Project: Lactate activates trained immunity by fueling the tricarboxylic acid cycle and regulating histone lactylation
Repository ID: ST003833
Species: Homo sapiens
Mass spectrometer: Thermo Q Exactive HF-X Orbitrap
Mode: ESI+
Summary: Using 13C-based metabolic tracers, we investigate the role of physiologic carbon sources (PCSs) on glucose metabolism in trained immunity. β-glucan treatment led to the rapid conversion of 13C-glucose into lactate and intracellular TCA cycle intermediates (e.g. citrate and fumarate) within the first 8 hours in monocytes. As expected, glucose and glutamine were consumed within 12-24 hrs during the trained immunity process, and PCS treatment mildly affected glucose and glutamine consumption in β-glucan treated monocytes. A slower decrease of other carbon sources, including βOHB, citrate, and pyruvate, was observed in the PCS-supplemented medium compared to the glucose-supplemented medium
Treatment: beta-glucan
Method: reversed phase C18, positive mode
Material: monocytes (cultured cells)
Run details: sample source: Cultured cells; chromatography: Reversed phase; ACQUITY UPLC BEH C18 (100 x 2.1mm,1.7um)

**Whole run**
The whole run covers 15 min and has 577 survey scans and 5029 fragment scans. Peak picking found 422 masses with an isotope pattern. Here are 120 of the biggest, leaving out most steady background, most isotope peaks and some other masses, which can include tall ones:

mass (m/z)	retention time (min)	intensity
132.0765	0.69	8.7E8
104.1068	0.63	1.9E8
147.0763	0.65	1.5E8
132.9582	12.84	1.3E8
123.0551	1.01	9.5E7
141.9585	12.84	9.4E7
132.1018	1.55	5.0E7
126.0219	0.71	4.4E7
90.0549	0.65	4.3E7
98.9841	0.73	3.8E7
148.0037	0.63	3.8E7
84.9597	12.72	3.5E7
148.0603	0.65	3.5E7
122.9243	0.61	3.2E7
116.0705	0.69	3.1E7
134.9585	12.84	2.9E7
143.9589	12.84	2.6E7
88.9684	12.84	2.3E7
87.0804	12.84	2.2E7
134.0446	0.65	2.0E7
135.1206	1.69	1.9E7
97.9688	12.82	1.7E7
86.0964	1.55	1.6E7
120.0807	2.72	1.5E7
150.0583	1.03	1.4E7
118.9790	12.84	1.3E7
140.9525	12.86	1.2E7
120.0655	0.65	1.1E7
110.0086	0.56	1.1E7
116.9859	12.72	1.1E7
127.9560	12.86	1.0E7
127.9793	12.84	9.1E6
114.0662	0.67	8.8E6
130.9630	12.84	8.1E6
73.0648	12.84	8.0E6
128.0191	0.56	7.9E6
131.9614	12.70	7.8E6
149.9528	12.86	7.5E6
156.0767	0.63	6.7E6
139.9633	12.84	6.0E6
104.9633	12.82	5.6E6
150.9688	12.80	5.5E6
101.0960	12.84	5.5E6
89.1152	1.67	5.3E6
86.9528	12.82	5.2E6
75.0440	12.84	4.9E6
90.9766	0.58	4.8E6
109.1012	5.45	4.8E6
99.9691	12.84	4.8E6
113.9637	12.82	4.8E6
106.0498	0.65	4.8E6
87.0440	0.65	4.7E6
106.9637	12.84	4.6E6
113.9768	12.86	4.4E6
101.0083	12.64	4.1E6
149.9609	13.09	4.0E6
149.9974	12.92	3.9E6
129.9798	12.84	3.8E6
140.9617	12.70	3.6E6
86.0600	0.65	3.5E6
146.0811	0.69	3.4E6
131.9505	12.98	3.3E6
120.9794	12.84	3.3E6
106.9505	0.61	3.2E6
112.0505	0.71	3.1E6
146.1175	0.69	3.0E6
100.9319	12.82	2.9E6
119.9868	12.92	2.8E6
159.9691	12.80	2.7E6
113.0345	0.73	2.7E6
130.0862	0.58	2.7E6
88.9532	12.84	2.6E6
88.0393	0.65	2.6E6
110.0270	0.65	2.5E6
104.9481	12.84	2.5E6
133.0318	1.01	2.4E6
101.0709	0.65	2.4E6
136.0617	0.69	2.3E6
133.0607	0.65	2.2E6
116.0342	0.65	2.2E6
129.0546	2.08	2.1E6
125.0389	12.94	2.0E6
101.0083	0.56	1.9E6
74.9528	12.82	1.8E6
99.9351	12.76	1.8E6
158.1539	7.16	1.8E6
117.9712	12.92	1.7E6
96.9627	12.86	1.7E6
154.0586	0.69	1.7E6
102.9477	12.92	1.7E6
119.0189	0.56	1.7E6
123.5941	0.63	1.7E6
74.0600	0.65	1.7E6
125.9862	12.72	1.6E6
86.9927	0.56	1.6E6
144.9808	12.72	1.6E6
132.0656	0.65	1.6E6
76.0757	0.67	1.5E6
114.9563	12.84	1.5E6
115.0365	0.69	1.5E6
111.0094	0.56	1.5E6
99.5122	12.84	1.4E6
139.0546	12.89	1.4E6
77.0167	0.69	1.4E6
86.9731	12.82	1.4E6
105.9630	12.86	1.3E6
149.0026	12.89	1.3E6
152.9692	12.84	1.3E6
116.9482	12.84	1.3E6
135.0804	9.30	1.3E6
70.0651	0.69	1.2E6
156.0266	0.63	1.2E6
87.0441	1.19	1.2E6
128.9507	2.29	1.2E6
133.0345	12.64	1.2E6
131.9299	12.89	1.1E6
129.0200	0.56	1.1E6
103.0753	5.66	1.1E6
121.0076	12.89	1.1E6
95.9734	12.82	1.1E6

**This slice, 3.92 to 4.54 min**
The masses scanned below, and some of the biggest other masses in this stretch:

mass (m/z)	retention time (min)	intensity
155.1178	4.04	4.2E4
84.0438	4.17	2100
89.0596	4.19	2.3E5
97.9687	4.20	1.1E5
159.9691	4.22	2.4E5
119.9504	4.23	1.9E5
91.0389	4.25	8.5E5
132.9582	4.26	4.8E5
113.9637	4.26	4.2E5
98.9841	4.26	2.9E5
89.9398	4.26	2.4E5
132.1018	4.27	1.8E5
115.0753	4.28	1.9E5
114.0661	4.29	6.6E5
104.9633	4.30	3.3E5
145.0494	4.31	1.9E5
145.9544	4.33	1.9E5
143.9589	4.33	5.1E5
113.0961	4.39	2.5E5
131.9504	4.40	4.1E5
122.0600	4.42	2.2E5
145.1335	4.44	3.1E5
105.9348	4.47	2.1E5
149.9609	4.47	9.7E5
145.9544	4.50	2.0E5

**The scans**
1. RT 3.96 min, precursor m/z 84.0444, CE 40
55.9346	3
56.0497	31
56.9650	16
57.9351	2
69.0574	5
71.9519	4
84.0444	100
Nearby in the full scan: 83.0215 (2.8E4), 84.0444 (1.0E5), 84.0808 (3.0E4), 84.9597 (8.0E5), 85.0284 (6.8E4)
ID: Ion C4H6NO+, likely [M+H]+ of C4H5NO; structure open. Confidence 0.86.
Peak formulas, by exact mass:
  84.0444 C4H6NO+ (precursor)
  56.0497 C3H6N+ (CO lost)

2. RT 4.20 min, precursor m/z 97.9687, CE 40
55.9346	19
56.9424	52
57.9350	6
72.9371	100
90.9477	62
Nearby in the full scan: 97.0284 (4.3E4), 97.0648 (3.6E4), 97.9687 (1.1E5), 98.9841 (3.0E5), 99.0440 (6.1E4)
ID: Likely inorganic or metal-containing ion. Confidence 0.80.

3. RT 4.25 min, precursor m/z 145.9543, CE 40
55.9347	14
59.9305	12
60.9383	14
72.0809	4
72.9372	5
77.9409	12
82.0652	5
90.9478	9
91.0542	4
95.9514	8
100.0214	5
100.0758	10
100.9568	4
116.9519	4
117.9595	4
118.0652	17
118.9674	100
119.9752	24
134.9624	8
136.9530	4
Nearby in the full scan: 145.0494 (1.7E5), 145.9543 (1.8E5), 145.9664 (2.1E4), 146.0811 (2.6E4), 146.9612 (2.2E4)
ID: Likely inorganic or metal-containing ion. Confidence 0.80.

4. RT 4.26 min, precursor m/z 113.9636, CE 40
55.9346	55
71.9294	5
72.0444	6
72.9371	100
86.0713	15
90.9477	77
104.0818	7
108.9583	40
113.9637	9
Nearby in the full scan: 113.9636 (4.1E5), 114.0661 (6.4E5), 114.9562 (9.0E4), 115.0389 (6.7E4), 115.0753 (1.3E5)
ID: Likely inorganic or metal-containing ion. Confidence 0.80. The spectrum may be mixed.

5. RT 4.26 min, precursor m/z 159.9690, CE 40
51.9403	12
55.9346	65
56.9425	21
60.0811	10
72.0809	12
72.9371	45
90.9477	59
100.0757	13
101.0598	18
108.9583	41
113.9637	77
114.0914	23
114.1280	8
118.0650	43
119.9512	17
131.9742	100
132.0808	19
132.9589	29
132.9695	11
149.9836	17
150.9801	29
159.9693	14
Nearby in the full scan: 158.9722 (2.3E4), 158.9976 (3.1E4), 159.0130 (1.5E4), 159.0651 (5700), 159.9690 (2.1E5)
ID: Likely inorganic or metal-containing ion. Confidence 0.80.

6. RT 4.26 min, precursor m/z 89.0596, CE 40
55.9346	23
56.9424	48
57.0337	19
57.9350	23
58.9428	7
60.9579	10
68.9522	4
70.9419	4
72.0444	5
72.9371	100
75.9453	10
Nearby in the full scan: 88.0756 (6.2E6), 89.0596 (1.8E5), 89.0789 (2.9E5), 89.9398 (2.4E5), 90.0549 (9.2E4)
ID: Likely inorganic or metal-containing ion. Confidence 0.80. The spectrum may be mixed.

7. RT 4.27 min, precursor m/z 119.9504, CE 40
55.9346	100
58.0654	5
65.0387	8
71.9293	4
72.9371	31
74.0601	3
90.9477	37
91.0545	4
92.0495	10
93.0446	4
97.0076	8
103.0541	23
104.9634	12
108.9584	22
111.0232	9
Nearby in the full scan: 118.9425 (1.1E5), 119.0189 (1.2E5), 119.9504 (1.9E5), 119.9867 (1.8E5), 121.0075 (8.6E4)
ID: Likely iron adduct ion: FeCH4O3+. Confidence 0.97. The spectrum may be mixed.

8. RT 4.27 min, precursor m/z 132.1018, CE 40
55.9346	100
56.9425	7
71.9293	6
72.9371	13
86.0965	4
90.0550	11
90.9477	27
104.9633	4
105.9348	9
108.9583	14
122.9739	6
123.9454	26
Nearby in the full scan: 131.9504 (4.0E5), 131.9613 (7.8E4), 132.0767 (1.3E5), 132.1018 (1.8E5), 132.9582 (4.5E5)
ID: Composition C6H14NO2+; not identified further. Much of the strong signal is not assigned to this ion. The spectrum may be mixed.

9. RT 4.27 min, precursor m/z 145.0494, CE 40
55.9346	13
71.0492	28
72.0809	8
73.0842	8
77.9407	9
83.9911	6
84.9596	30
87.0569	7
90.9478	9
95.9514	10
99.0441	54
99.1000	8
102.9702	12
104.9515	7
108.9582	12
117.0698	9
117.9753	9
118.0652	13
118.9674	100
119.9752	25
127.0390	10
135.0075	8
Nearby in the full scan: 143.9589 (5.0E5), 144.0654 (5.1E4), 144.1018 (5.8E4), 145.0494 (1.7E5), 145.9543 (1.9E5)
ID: Composition C6H9O4+; not identified further. Much of the strong signal is not assigned to this ion.

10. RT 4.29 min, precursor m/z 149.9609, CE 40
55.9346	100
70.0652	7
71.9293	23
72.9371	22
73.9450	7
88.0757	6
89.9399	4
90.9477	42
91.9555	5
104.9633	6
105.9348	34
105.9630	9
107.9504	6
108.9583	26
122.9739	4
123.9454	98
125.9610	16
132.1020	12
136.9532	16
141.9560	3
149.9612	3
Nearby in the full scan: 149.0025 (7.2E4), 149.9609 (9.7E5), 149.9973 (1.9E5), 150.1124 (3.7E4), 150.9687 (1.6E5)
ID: Likely inorganic or metal-containing ion. Confidence 0.80.

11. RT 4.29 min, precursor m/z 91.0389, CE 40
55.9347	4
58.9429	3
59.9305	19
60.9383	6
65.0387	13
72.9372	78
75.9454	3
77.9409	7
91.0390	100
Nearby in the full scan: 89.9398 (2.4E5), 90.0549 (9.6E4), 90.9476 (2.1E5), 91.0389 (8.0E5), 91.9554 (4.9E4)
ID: Ion C3H7O3+, likely [M+H]+ of C3H6O3; structure open.

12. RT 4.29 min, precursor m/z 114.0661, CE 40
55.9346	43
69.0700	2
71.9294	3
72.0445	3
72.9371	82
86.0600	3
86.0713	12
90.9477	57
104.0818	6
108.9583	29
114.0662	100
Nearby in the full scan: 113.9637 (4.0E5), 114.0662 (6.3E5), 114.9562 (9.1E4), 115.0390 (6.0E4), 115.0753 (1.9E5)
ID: Ion formula probably C4H8N3O+. This spectrum alone may not be enough to confirm it. Much of the strong signal is not assigned to this ion.

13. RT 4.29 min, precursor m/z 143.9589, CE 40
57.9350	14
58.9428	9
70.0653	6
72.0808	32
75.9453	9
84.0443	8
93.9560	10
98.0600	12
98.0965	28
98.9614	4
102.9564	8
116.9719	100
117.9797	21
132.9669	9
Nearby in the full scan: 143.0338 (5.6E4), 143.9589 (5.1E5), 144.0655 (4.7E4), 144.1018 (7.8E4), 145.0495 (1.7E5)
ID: Likely inorganic or metal-containing ion. Confidence 0.80.

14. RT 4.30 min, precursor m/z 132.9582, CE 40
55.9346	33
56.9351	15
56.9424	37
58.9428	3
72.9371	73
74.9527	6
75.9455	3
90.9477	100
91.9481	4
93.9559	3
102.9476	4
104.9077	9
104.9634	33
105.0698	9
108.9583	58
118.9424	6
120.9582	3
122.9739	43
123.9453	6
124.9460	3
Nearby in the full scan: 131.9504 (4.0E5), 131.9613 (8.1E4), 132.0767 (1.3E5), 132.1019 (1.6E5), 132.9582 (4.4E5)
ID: Likely inorganic or metal-containing ion. Confidence 0.80.

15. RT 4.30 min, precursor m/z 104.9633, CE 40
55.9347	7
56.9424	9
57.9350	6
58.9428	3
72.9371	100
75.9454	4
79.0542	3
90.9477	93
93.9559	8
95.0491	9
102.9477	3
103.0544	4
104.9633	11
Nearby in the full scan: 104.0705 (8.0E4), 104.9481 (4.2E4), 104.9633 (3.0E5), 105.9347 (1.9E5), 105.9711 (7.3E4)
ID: Likely inorganic or metal-containing ion. Confidence 0.80.

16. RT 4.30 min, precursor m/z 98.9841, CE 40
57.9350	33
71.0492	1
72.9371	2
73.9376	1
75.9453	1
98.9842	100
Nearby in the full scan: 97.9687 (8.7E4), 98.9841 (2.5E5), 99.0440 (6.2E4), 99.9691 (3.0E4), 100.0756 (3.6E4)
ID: Likely inorganic or metal-containing ion. Confidence 0.80.

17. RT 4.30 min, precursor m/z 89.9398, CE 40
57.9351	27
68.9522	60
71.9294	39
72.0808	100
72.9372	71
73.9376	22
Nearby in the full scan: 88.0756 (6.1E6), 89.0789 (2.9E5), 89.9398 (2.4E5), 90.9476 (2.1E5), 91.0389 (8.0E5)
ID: Likely inorganic or metal-containing ion. Confidence 0.80.

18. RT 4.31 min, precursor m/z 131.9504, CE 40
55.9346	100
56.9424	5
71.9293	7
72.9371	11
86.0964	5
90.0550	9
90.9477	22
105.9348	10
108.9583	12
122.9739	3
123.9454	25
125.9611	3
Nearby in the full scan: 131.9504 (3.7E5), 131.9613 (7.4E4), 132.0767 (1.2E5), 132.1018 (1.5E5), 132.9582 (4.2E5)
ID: Likely inorganic or metal-containing ion. Confidence 0.80. The spectrum may be mixed.

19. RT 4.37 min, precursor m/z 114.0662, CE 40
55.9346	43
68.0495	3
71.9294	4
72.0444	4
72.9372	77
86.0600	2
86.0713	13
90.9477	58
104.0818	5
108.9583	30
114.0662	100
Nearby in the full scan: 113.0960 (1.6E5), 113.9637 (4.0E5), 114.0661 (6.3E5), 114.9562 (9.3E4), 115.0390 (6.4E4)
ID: Ion formula probably C4H8N3O+. This spectrum alone may not be enough to confirm it. Much of the strong signal is not assigned to this ion.

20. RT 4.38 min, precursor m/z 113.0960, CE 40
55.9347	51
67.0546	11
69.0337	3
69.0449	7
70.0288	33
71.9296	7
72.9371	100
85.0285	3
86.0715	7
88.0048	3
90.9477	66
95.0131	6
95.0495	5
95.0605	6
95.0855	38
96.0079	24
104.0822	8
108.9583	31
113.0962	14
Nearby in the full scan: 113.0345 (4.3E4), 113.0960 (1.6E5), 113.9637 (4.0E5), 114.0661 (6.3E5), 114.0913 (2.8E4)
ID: Ion C7H13O+, likely [M+H]+ of C7H12O; structure open. Much of the strong signal is not assigned to this ion.

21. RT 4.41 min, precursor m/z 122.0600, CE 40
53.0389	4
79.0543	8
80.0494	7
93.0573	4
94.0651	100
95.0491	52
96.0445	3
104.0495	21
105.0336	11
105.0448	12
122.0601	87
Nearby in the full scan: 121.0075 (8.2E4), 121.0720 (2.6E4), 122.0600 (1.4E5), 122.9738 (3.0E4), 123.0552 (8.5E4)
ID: Composition C7H8NO+; not identified further. Confidence 1.00.
Peak formulas, by exact mass:
  122.0601 C7H8NO+ (precursor)
  105.0336 C7H5O+ (NH3 lost)
  104.0495 C7H6N+ (H2O lost)
  95.0491 C6H7O+ (HCN lost)
  94.0651 C6H8N+ (CO lost)
  80.0494 C5H6N+ (C2H2O lost)
  79.0543 C6H7+ (HNCO lost)
  53.0389 C4H5+ (C3H3NO lost)

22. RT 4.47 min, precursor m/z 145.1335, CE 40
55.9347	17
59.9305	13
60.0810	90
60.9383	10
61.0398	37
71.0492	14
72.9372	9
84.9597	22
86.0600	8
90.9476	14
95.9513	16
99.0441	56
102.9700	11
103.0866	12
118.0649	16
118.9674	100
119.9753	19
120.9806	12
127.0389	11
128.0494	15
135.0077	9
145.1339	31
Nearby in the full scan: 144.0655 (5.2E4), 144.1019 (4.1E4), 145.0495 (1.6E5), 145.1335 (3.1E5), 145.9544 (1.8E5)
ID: Composition C7H17N2O+; not identified further. Much of the strong signal is not assigned to this ion.

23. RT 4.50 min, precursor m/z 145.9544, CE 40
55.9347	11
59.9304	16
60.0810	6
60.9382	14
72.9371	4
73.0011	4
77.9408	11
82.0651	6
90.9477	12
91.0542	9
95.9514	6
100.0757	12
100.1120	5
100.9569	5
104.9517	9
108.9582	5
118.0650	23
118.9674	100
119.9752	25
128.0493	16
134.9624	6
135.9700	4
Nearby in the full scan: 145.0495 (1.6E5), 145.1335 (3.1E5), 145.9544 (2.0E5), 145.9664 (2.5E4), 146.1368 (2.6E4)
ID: Likely inorganic or metal-containing ion. Confidence 0.80.

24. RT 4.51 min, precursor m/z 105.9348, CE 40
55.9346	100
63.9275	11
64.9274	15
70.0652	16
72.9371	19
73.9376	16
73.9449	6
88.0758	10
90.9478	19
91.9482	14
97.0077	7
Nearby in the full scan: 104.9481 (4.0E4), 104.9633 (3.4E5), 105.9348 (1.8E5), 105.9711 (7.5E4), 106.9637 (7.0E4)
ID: Likely inorganic or metal-containing ion. Confidence 0.80.

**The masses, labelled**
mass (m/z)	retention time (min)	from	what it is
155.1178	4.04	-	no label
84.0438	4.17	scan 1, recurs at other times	probably C4H5NO [M+H]+ (perhaps background, or a peak's tail)
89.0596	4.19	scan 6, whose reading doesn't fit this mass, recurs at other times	no label (perhaps background, or a peak's tail)
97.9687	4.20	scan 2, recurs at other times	probably an inorganic or metal-containing ion (perhaps background, or a peak's tail)
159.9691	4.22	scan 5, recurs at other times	probably an inorganic or metal-containing ion (perhaps background, or a peak's tail)
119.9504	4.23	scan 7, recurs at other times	probably an iron adduct ion (perhaps background, or a peak's tail)
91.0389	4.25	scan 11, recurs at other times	probably C3H6O3 [M+H]+ (perhaps background, or a peak's tail)
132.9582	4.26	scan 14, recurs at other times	probably an inorganic or metal-containing ion (perhaps background, or a peak's tail)
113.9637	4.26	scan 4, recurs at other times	probably an inorganic or metal-containing ion (perhaps background, or a peak's tail)
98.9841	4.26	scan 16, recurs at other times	probably an inorganic or metal-containing ion (perhaps background, or a peak's tail)
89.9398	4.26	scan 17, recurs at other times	probably an inorganic or metal-containing ion (perhaps background, or a peak's tail)
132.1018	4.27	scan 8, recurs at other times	probably C6H14NO2+ (the spectrum may be mixed) (perhaps background, or a peak's tail)
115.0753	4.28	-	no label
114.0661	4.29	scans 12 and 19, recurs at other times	tentatively C4H8N3O+ (the spectrum may be mixed) (perhaps background, or a peak's tail)
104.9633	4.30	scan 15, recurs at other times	probably an inorganic or metal-containing ion (perhaps background, or a peak's tail)
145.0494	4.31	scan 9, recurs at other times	probably C6H9O4+ (the spectrum may be mixed) (perhaps background, or a peak's tail)
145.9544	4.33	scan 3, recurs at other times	probably an inorganic or metal-containing ion (perhaps background, or a peak's tail)
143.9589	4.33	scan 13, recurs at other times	probably an inorganic or metal-containing ion (perhaps background, or a peak's tail)
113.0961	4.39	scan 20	probably C7H12O [M+H]+ (the spectrum may be mixed)
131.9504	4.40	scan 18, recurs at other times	probably an inorganic or metal-containing ion (perhaps background, or a peak's tail)
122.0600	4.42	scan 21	C7H8NO+
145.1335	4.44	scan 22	probably C7H17N2O+ (the spectrum may be mixed)
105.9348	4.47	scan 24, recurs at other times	probably an inorganic or metal-containing ion (perhaps background, or a peak's tail)
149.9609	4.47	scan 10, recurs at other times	probably an inorganic or metal-containing ion (perhaps background, or a peak's tail)
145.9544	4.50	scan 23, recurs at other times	probably an inorganic or metal-containing ion (perhaps background, or a peak's tail)